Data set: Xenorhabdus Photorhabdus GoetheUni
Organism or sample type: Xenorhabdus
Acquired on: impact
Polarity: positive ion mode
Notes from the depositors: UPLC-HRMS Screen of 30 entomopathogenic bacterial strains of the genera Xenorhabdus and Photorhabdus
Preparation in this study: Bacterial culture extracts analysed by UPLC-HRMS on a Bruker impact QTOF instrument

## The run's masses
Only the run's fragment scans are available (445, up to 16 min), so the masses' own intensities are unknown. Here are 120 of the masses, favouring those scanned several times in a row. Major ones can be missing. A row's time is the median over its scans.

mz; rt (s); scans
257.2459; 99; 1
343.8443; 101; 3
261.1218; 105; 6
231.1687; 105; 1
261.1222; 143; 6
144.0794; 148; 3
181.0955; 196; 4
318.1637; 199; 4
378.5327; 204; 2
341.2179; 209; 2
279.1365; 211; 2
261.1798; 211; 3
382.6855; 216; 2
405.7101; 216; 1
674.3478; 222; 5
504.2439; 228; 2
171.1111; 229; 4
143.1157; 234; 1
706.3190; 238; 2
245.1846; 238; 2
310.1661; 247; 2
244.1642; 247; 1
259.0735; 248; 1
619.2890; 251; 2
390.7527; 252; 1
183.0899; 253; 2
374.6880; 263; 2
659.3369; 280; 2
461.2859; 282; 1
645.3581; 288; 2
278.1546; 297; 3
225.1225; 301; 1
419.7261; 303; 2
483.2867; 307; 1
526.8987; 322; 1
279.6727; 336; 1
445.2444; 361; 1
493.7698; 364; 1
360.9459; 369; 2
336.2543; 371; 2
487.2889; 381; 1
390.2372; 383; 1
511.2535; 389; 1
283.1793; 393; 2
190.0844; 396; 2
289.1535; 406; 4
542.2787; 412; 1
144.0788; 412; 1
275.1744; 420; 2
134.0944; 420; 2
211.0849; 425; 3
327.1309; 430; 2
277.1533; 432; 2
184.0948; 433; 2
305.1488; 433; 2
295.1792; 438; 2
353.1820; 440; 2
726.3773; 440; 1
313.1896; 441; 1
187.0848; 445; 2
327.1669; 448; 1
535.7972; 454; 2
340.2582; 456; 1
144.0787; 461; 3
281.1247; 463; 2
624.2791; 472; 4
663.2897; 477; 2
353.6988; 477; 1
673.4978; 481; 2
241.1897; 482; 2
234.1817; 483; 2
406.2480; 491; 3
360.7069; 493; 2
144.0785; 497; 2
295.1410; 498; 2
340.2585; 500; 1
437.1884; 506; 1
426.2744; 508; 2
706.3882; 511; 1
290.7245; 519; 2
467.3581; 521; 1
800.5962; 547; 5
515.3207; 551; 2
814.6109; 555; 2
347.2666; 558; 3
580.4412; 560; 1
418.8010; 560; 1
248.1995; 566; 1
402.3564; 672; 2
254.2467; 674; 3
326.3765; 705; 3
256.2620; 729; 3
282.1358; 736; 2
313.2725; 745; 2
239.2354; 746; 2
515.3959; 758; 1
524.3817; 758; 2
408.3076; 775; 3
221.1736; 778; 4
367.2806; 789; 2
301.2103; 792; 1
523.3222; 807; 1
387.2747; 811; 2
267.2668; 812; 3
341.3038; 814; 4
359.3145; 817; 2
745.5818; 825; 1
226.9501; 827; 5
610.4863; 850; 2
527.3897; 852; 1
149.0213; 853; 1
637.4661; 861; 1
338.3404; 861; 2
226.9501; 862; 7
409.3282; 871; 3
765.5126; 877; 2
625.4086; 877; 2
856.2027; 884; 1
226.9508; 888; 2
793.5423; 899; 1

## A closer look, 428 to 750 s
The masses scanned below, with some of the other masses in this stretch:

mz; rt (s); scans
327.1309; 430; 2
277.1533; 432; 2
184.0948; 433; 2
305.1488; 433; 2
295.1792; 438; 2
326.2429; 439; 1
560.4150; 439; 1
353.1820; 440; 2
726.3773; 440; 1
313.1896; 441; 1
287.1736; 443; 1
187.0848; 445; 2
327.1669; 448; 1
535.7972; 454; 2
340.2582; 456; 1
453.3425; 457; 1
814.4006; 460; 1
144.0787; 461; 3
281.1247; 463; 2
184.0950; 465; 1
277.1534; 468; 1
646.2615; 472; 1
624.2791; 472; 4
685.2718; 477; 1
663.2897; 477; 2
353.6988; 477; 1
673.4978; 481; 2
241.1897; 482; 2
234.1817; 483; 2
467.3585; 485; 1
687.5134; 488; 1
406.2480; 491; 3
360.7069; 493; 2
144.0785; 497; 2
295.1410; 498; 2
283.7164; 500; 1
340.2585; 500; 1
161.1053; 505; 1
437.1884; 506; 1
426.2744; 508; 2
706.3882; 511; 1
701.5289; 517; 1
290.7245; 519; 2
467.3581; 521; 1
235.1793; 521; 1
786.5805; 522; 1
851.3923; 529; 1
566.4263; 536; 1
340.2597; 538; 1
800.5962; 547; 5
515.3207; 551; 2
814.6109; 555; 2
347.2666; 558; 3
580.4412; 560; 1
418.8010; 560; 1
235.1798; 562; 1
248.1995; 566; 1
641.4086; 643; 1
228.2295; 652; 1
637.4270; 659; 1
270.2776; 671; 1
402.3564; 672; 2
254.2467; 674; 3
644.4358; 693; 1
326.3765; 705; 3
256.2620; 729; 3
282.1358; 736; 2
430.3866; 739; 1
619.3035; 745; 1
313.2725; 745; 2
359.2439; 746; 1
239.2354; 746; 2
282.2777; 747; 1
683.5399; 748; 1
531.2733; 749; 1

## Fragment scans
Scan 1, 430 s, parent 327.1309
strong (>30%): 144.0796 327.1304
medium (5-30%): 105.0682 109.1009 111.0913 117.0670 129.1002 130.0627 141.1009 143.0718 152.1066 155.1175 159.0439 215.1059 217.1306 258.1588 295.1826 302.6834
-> Fragments with one fitting formula: 111.0913 C6H11N2+, 109.1009 C8H13+. Tentative formulas, best first: C18H19N2O4+, score 0.13. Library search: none.

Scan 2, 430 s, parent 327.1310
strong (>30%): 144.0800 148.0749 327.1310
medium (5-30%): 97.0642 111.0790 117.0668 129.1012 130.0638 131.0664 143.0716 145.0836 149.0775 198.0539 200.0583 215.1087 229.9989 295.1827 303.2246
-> Fragments with one fitting formula: 144.0800 C10H10N+. Formula: undetermined. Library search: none.

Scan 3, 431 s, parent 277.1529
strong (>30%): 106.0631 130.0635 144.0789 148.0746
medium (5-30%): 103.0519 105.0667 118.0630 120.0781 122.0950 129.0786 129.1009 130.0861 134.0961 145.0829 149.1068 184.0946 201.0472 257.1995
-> Ion formula probably C15H21N2O3+.
Peak formulas, by exact mass: m/z 103.0519 C8H7+; m/z 105.0667 C3H9N2O2+; m/z 106.0631 C7H8N+; m/z 118.0630 C8H8N+; m/z 120.0781 C8H10N+; m/z 122.0950 C8H12N+; m/z 129.1009 C6H13N2O+; m/z 130.0635 C9H8N+; m/z 130.0861 C6H12NO2+; m/z 134.0961 C9H12N+; m/z 144.0789 C10H10N+; m/z 148.0746 C9H10NO+; m/z 149.1068 C9H13N2+; m/z 184.0946 C9H14NO3+

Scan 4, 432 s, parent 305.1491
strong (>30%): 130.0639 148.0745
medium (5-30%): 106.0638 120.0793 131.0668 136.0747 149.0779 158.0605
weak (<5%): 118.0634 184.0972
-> Ion formula probably C16H21N2O4+.
Peak formulas, by exact mass: m/z 106.0638 C7H8N+; m/z 120.0793 C8H10N+; m/z 130.0639 C9H8N+; m/z 136.0747 C8H10NO+; m/z 148.0745 C9H10NO+

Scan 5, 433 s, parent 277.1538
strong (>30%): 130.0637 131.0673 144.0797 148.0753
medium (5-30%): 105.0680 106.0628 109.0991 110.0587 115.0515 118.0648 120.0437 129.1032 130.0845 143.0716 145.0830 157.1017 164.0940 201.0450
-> Ion formula probably C15H21N2O3+.
Peak formulas, by exact mass: m/z 105.0680 C8H9+; m/z 106.0628 C7H8N+; m/z 109.0991 C8H13+; m/z 110.0587 C6H8NO+; m/z 115.0515 C9H7+; m/z 118.0648 C8H8N+; m/z 120.0437 C7H6NO+; m/z 130.0637 C9H8N+; m/z 130.0845 C6H12NO2+; m/z 144.0797 C10H10N+; m/z 148.0753 C9H10NO+

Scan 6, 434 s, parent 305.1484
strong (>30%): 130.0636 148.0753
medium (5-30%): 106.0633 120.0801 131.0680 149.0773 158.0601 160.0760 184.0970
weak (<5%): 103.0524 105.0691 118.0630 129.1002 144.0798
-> Ion formula probably C16H21N2O4+.
Peak formulas, by exact mass: m/z 103.0524 C8H7+; m/z 106.0633 C7H8N+; m/z 120.0801 C8H10N+; m/z 129.1002 C6H13N2O+; m/z 130.0636 C9H8N+; m/z 148.0753 C9H10NO+; m/z 158.0601 C10H8NO+; m/z 160.0760 C10H10NO+

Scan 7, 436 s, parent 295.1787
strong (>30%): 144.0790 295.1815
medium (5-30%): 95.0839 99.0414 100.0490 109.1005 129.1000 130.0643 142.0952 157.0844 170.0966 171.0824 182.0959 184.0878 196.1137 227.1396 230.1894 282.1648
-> Ion formula probably C19H23N2O+.
Peak formulas, by exact mass: m/z 95.0839 C7H11+; m/z 109.1005 C8H13+; m/z 129.1000 C6H13N2O+; m/z 130.0643 C9H8N+; m/z 144.0790 C10H10N+; m/z 170.0966 C12H12N+; m/z 182.0959 C13H12N+; m/z 227.1396 C16H19O+
Ranked candidates for C19H22N2O [M+H]+: Yohimban-17-one, O=C1CCC2CN3CCc4c([nH]c5ccccc45)C3CC2C1: 0.14; CC=C1CN2CCc3c([nH]c4ccccc34)C2CC1CC=O: 0.07; C=CC1CN2CCc3c([nH]c4ccccc34)C2CC1CC=O: 0.07; not listed: 0.72

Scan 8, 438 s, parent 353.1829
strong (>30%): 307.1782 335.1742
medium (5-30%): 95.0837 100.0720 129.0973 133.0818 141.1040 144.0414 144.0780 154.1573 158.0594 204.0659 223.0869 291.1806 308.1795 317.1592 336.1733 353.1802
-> Ion C21H25N2O3+, likely [M+H]+ of C21H24N2O3; structure open.
Peak formulas, by exact mass: m/z 95.0837 C7H11+; m/z 144.0414 C9H6NO+; m/z 144.0780 C10H10N+; m/z 158.0594 C10H8NO+; m/z 223.0869 C14H11N2O+; m/z 307.1782 C20H23N2O+; m/z 317.1592 C21H21N2O+; m/z 335.1742 C21H23N2O2+; m/z 353.1802 C21H25N2O3+ (precursor)

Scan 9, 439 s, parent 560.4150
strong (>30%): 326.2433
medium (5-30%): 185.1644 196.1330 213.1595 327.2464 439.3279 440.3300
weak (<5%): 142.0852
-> Tentatively CNC(C(=O)NC(C(=O)N(C)C(C(=O)N(C)C(C(=O)NCCc1ccccc1)C(C)C)C(C)C)C(C)C)C(C)C or a related isomer (C31H53N5O4, [M+H]+). Likely class: Carboxylic acids and derivatives.
Peak formulas, by exact mass: m/z 185.1644 C10H21N2O+; m/z 196.1330 C11H18NO2+

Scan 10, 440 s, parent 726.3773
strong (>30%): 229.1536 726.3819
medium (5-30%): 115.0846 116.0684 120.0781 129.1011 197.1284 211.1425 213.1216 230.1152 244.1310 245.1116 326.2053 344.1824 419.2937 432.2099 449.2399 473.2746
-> Fragments with one fitting formula: 116.0684 C5H10NO2+, 115.0846 C5H11N2O+. Tentative formulas, best first: C31H52N9O11+, score 0.13. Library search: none.

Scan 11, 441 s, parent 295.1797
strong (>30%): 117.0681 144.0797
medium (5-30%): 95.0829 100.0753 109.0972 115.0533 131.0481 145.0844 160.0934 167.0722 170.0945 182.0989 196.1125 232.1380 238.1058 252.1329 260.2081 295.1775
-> Ion formula probably C19H23N2O+.

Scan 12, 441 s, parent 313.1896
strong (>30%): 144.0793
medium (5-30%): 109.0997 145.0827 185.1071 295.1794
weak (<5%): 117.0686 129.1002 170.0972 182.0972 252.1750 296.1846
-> Composition C19H25N2O2+; not identified further. Likely class: Indoles and derivatives.
Peak formulas, by exact mass: m/z 109.0997 C8H13+; m/z 117.0686 C9H9+; m/z 129.1002 C6H13N2O+; m/z 144.0793 C10H10N+; m/z 185.1071 C12H13N2+; m/z 295.1794 C19H23N2O+

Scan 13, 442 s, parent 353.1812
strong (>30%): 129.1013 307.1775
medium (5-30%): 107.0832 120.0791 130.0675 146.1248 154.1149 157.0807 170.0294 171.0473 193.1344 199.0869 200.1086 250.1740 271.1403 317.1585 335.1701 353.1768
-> Ion C21H25N2O3+, likely [M+H]+ of C21H24N2O3; structure open. This scan alone may not settle the call.
Peak formulas, by exact mass: m/z 107.0832 C8H11+; m/z 120.0791 C8H10N+; m/z 129.1013 C6H13N2O+; m/z 199.0869 C12H11N2O+; m/z 271.1403 C16H19N2O2+; m/z 307.1775 C20H23N2O+; m/z 317.1585 C21H21N2O+; m/z 335.1701 C21H23N2O2+

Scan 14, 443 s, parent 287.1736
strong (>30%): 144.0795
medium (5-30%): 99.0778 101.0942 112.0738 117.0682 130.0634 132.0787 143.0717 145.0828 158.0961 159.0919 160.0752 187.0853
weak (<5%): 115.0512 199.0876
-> Ion C17H23N2O2+, likely [M+H]+ of C17H22N2O2; structure open.
Peak formulas, by exact mass: m/z 99.0778 C6H11O+; m/z 101.0942 C6H13O+; m/z 112.0738 C6H10NO+; m/z 117.0682 C9H9+; m/z 130.0634 C9H8N+; m/z 132.0787 C9H10N+; m/z 144.0795 C10H10N+; m/z 158.0961 C11H12N+; m/z 159.0919 C10H11N2+; m/z 160.0752 C10H10NO+; m/z 187.0853 C11H11N2O+
Ranked candidates for C17H22N2O2 [M+H]+: COC(C)(C(=O)NCCc1c[nH]c2ccccc12)C1CC1 (in silico): 0.12; not listed: 0.88

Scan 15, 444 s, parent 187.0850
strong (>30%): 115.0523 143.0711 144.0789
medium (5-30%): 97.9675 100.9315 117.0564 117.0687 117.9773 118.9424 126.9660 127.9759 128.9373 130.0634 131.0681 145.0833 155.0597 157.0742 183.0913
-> Ion C11H11N2O+, likely [M+H]+ of C11H10N2O; structure open.
Peak formulas, by exact mass: m/z 115.0523 C9H7+; m/z 117.0687 C9H9+; m/z 130.0634 C9H8N+; m/z 144.0789 C10H10N+; m/z 155.0597 C10H7N2+; m/z 157.0742 C10H9N2+
Ranked candidates for C11H10N2O [M+H]+: 3-(2-isocyanatoethyl)-1H-indole, O=C=NCCc1c[nH]c2ccccc12: 0.11; not listed: 0.89

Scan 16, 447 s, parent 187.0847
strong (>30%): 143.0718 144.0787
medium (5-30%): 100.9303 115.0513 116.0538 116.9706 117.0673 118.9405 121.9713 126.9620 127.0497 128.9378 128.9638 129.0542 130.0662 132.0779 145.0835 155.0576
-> Ion C11H11N2O+, likely [M+H]+ of C11H10N2O; structure open.
Peak formulas, by exact mass: m/z 115.0513 C9H7+; m/z 117.0673 C9H9+; m/z 132.0779 C9H10N+; m/z 144.0787 C10H10N+; m/z 155.0576 C10H7N2+
Ranked candidates for C11H10N2O [M+H]+: 3-(2-isocyanatoethyl)-1H-indole, O=C=NCCc1c[nH]c2ccccc12: 0.11; not listed: 0.89

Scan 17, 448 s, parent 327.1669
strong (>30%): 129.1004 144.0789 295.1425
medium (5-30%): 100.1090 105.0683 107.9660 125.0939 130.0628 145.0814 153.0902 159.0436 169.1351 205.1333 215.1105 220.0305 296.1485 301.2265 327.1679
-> Tentative formulas, best first: C19H23N2O3+, score 0.20. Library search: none.

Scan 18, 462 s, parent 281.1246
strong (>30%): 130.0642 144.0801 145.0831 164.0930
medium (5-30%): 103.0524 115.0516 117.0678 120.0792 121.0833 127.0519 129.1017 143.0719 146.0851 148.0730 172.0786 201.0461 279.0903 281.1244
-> Ion formula probably C17H17N2O2+.
Peak formulas, by exact mass: m/z 103.0524 C8H7+; m/z 115.0516 C9H7+; m/z 117.0678 C9H9+; m/z 120.0792 C8H10N+; m/z 127.0519 C10H7+; m/z 130.0642 C9H8N+; m/z 144.0801 C10H10N+; m/z 148.0730 C9H10NO+; m/z 281.1244 C17H17N2O2+ (precursor)

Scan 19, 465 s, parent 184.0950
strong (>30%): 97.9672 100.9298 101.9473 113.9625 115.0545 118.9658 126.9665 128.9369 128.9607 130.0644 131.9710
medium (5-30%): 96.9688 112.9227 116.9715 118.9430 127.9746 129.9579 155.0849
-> Mass differences fit 3 H2O to 130.0644. Formula: undetermined. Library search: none.

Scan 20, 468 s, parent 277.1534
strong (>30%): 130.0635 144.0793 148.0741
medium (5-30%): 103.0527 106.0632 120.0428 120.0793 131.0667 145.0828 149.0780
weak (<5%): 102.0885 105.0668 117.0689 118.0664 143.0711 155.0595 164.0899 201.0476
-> Ion formula probably C15H21N2O3+.
Peak formulas, by exact mass: m/z 102.0885 C5H12NO+; m/z 103.0527 C8H7+; m/z 106.0632 C7H8N+; m/z 117.0689 C9H9+; m/z 120.0428 C7H6NO+; m/z 120.0793 C8H10N+; m/z 130.0635 C9H8N+; m/z 144.0793 C10H10N+; m/z 148.0741 C9H10NO+

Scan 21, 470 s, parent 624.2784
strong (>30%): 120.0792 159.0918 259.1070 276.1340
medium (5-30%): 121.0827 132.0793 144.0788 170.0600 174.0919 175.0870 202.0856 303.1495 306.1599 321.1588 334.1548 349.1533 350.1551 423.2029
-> Tentatively CC1OC(=O)CCNC(=O)C(Cc2c[nH]c3ccccc23)NC(=O)C(Cc2ccccc2)NC(=O)C1NC(=O)Cc1ccccc1 or a related isomer (C35H37N5O6, [M+H]+).
Peak formulas, by exact mass: m/z 120.0792 C8H10N+; m/z 132.0793 C9H10N+; m/z 144.0788 C10H10N+; m/z 159.0918 C10H11N2+; m/z 170.0600 C11H8NO+; m/z 202.0856 C12H12NO2+
Ranked candidates for C35H37N5O6 [M+H]+: CC1OC(=O)CCNC(=O)C(Cc2c[nH]c3ccccc23)NC(=O)C(Cc2ccccc2)NC(=O)C1NC(=O)Cc1ccccc1: 0.38; CC1OC(=O)CCNC(=O)C(Cc2ccccc2)NC(=O)C(Cc2c[nH]c3ccccc23)NC(=O)C1NC(=O)Cc1ccccc1: 0.07; not listed: 0.55

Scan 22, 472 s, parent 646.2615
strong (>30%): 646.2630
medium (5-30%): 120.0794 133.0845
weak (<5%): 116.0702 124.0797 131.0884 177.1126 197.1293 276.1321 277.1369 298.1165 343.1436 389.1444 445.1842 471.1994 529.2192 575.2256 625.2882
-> Appears at about the same time as scan 21, and the two masses fit one molecule, C35H37N5O6, as [M+H]+ there and [M+Na]+ here. That would make the ion C35H37N5NaO6+.
Peak formulas, by exact mass: m/z 116.0702 C5H10NO2+; m/z 120.0794 C8H10N+; m/z 646.2630 C35H37N5NaO6+ (precursor)
Ranked candidates for C35H37N5O6 [M+Na]+: CC1OC(=O)CCNC(=O)C(Cc2c[nH]c3ccccc23)NC(=O)C(Cc2ccccc2)NC(=O)C1NC(=O)Cc1ccccc1: 0.33; CC1OC(=O)CCNC(=O)C(Cc2ccccc2)NC(=O)C(Cc2c[nH]c3ccccc23)NC(=O)C1NC(=O)Cc1ccccc1: 0.03; not listed: 0.64

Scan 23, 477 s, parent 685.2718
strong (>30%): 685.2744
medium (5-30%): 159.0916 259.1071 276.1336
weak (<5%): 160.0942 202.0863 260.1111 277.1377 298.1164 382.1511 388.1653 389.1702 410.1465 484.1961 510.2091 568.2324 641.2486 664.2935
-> Tentatively Xenematide A, CC1OC(=O)CCNC(=O)C(Cc2c[nH]c3ccccc23)NC(=O)C(Cc2c[nH]c3ccccc23)NC(=O)C1NC(=O)Cc1ccccc1 or a related isomer (C37H38N6O6, [M+Na]+). This ion alone may not settle the call.
Peak formulas, by exact mass: m/z 159.0916 C10H11N2+; m/z 202.0863 C12H12NO2+; m/z 685.2744 C37H38N6NaO6+ (precursor)

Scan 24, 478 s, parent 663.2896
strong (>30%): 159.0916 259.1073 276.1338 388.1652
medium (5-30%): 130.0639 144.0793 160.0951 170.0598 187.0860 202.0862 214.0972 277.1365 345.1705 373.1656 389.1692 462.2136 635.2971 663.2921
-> Appears at about the same time as scan 23, and together they fit one molecule, C37H38N6O6, as [M+Na]+ there and [M+H]+ here. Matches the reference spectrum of Xenematide A. Formula C37H38N6O6, ion [M+H]+, structure CC1OC(=O)CCNC(=O)C(Cc2c[nH]c3ccccc23)NC(=O)C(Cc2c[nH]c3ccccc23)NC(=O)C1NC(=O)Cc1ccccc1.
Peak formulas, by exact mass: m/z 130.0639 C9H8N+ indolylmethyl (quinolinium); m/z 144.0793 C10H10N+; m/z 159.0916 C10H11N2+ tryptophan immonium; m/z 170.0598 C11H8NO+; m/z 187.0860 C11H11N2O+; m/z 202.0862 C12H12NO2+; m/z 635.2971 C36H39N6O5+; m/z 663.2921 C37H39N6O6+ (precursor)

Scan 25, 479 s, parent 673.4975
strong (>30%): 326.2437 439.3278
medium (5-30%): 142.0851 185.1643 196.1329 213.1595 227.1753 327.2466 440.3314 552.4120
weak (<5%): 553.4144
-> Ion C37H65N6O5+, likely [M+H]+ of C37H64N6O5; structure open.
Peak formulas, by exact mass: m/z 142.0851 C7H12NO2+; m/z 185.1643 C10H21N2O+; m/z 196.1329 C11H18NO2+
Ranked candidates for C37H64N6O5 [M+H]+: CNC(C(=O)NC(C(=O)N(C)C(C(=O)N(C)C(C(=O)N(C)C(C(=O)NCCc1ccccc1)C(C)C)C(C)C)C(C)C)C(C)C)C(C)C: 0.50; not listed: 0.50

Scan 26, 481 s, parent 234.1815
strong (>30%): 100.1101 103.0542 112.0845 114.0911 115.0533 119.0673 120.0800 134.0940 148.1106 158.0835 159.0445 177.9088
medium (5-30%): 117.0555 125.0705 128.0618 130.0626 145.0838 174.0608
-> Fragments with one fitting formula: 100.1101 C6H14N+. Formula: undetermined. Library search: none.

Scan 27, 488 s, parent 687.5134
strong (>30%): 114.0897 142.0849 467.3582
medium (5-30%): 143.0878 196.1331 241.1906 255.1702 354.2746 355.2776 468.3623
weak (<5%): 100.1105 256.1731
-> Ion formula probably C38H67N6O5+.
Peak formulas, by exact mass: m/z 114.0897 C6H12NO+; m/z 142.0849 C7H12NO2+; m/z 196.1331 C11H18NO2+

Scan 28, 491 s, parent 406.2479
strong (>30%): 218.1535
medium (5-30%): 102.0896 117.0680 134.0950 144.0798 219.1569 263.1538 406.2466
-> Ion C25H32N3O2+, likely [M+H]+ of C25H31N3O2; structure open.
Peak formulas, by exact mass: m/z 102.0896 C5H12NO+; m/z 117.0680 C9H9+; m/z 134.0950 C9H12N+; m/z 144.0798 C10H10N+; m/z 218.1535 C14H20NO+; m/z 263.1538 C18H19N2+; m/z 406.2466 C25H32N3O2+ (precursor)

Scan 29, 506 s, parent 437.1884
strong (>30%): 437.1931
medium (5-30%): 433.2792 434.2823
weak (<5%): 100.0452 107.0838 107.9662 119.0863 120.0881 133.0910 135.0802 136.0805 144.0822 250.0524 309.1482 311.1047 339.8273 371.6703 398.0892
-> Ion formula probably C24H30NaO6+. This ion alone may not settle the call.

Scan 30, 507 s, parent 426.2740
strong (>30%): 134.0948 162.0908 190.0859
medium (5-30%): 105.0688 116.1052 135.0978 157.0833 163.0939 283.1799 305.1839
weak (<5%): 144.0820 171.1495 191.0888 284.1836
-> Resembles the [M+H]+ spectrum of xenortide A (CNC(CC(C)C)C(=O)N(C)C(Cc1ccccc1)C(=O)NCCc1ccccc1, m/z 410.2802); the precursor differs by +O. Ion C25H36N3O3+, neutral C25H35N3O3. Likely change: an extra oxygen (hydroxylated or oxidized form). The scaffold is a hypothesis.
Peak formulas, by exact mass: m/z 105.0688 C8H9+; m/z 116.1052 C6H14NO+; m/z 134.0948 C9H12N+; m/z 162.0908 C10H12NO+; m/z 190.0859 C11H12NO2+; m/z 283.1799 C18H23N2O+

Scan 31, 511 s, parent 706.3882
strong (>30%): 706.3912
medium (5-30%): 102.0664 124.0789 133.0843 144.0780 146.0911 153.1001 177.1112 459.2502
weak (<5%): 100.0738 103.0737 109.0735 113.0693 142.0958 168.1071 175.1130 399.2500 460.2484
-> Ion C43H50F2N5O2+; neutral C43H49F2N5O2, RDBE 21; structure open.
Peak formulas, by exact mass: m/z 100.0738 C5H10NO+; m/z 103.0737 C5H11O2+; m/z 109.0735 C6H9N2+; m/z 113.0693 C5H9N2O+; m/z 142.0958 C6H12N3O+; m/z 144.0780 C10H10N+; m/z 146.0911 C5H12N3O2+; m/z 175.1130 C9H16FO2+; m/z 706.3912 C43H50F2N5O2+ (precursor)

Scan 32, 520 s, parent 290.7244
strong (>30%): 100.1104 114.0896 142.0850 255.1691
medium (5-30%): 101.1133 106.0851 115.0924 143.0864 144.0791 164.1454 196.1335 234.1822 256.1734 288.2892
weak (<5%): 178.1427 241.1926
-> Formula: undetermined. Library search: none.

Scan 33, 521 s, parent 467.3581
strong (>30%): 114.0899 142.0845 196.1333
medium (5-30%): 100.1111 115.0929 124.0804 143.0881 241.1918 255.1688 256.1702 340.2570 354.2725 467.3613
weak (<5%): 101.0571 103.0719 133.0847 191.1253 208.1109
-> Fragments with one fitting formula: 100.1111 C6H14N+. Tentative formulas, best first: C25H47N4O4+, score 0.11. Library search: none.

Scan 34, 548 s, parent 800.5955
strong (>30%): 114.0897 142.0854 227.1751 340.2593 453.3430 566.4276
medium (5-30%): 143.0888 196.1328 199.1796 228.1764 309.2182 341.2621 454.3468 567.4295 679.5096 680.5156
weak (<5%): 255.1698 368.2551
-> Ion C44H78N7O6+, likely [M+H]+ of C44H77N7O6; structure open.
Peak formulas, by exact mass: m/z 114.0897 C6H12NO+; m/z 142.0854 C7H12NO2+; m/z 196.1328 C11H18NO2+; m/z 199.1796 C11H23N2O+
Ranked candidates for C44H77N7O6 [M+H]+: CNC(C(=O)N(C)C(C(=O)N(C)C(C(=O)N(C)C(C(=O)N(C)C(C(=O)N(C)C(C(=O)NCCc1ccccc1)C(C)C)C(C)C)C(C)C)C(C)C)C(C)C)C(C)C: 0.21; CC(C)C(NC(=O)C(C(C)C)N(C)C)C(=O)N(C)C(C(=O)N(C)C(C(=O)N(C)C(C(=O)N(C)C(C(=O)NCCc1ccccc1)C(C)C)C(C)C)C(C)C)C(C)C (in silico): 0.07; CNC(CC(C)C)C(=O)NC(C(=O)N(C)C(C(=O)N(C)C(C(=O)N(C)C(C(=O)N(C)C(C(=O)NCCc1ccccc1)C(C)C)C(C)C)C(C)C)C(C)C)C(C)C: 0.03; not listed: 0.69

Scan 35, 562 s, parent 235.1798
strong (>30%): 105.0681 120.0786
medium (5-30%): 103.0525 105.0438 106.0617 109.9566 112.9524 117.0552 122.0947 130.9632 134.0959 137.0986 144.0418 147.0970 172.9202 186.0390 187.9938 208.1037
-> Tentative formulas, best first: C14H23N2O+, score 0.27. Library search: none.

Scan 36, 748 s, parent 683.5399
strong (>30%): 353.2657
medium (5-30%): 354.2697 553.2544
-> Composition C38H76NaO8+; not identified further.

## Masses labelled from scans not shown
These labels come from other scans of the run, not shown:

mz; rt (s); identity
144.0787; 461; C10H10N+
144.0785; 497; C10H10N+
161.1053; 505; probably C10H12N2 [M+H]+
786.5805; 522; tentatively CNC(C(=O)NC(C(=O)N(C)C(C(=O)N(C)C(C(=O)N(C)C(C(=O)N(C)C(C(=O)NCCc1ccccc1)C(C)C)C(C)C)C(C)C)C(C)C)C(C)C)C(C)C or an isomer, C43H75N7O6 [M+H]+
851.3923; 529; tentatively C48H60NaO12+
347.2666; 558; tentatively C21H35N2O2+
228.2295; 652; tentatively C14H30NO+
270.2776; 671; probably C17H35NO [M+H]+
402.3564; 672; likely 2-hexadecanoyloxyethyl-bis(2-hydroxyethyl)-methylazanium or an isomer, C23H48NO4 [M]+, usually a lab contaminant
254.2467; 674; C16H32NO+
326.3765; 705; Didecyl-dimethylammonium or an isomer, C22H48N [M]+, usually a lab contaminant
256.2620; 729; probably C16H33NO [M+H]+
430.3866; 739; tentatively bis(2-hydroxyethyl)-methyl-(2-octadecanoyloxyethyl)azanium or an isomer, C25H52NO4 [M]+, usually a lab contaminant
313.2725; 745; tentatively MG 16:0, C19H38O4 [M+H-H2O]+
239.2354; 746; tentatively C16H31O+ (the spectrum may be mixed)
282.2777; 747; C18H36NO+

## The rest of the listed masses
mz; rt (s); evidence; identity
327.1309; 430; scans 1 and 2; unassigned
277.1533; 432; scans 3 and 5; tentatively C15H21N2O3+
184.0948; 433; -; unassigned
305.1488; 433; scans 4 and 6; tentatively C16H21N2O4+
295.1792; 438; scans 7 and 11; tentatively C19H23N2O+
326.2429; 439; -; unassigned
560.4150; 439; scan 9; tentatively CNC(C(=O)NC(C(=O)N(C)C(C(=O)N(C)C(C(=O)NCCc1ccccc1)C(C)C)C(C)C)C(C)C)C(C)C or an isomer, C31H53N5O4 [M+H]+
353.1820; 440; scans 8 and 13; probably C21H24N2O3 [M+H]+
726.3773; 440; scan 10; unassigned
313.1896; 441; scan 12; C19H25N2O2+
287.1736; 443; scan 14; probably C17H22N2O2 [M+H]+
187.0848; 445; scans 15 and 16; probably C11H10N2O [M+H]+
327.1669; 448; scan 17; unassigned
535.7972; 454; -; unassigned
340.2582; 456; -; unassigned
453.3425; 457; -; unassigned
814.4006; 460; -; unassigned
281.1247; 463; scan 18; tentatively C17H17N2O2+
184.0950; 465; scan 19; unassigned
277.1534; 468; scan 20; tentatively C15H21N2O3+
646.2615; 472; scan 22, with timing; probably [M+Na]+ of the molecule that gives 624.2791 (C35H37N5O6)
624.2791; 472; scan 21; tentatively CC1OC(=O)CCNC(=O)C(Cc2c[nH]c3ccccc23)NC(=O)C(Cc2ccccc2)NC(=O)C1NC(=O)Cc1ccccc1 or an isomer, C35H37N5O6 [M+H]+
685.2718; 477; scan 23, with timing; probably [M+Na]+ of the molecule that gives 663.2897 (putatively Xenematide A)
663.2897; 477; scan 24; putatively Xenematide A, C37H38N6O6 [M+H]+
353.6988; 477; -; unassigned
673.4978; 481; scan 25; probably C37H64N6O5 [M+H]+
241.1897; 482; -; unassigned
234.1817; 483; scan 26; unassigned
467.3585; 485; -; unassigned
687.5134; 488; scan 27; tentatively C38H67N6O5+
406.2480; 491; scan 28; probably C25H31N3O2 [M+H]+
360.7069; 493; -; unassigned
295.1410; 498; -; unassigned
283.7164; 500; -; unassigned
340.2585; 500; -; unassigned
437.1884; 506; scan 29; tentatively C24H30NaO6+
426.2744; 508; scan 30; probably C25H35N3O3 [M+H]+
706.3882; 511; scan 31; C43H50F2N5O2+
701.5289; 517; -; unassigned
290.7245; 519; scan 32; unassigned
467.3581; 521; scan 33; unassigned
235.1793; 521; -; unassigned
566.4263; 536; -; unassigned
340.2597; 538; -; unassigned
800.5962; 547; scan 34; probably C44H77N7O6 [M+H]+
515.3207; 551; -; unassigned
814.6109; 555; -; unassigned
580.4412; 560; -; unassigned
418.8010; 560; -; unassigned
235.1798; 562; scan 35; unassigned
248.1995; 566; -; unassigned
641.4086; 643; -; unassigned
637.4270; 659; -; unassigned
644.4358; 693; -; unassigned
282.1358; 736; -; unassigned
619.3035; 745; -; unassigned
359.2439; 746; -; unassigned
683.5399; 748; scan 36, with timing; probably [2M+Na]+ of the molecule that gives 313.2725 (tentatively MG 16:0)
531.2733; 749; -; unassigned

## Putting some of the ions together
- At 472 s, 2 masses probably come from one molecule, tentatively CC1OC(=O)CCNC(=O)C(Cc2c[nH]c3ccccc23)NC(=O)C(Cc2ccccc2)NC(=O)C1NC(=O)Cc1ccccc1 or an isomer (C35H37N5O6): 624.2791 [M+H]+ and 646.2615 [M+Na]+.
- At 477 s, 2 masses probably come from one molecule, putatively Xenematide A (C37H38N6O6): 663.2897 [M+H]+ and 685.2718 [M+Na]+.
- At 745 s, 2 masses probably come from one molecule, tentatively MG 16:0 (C19H38O4): 313.2725 [M+H-H2O]+ and 683.5399 [2M+Na]+.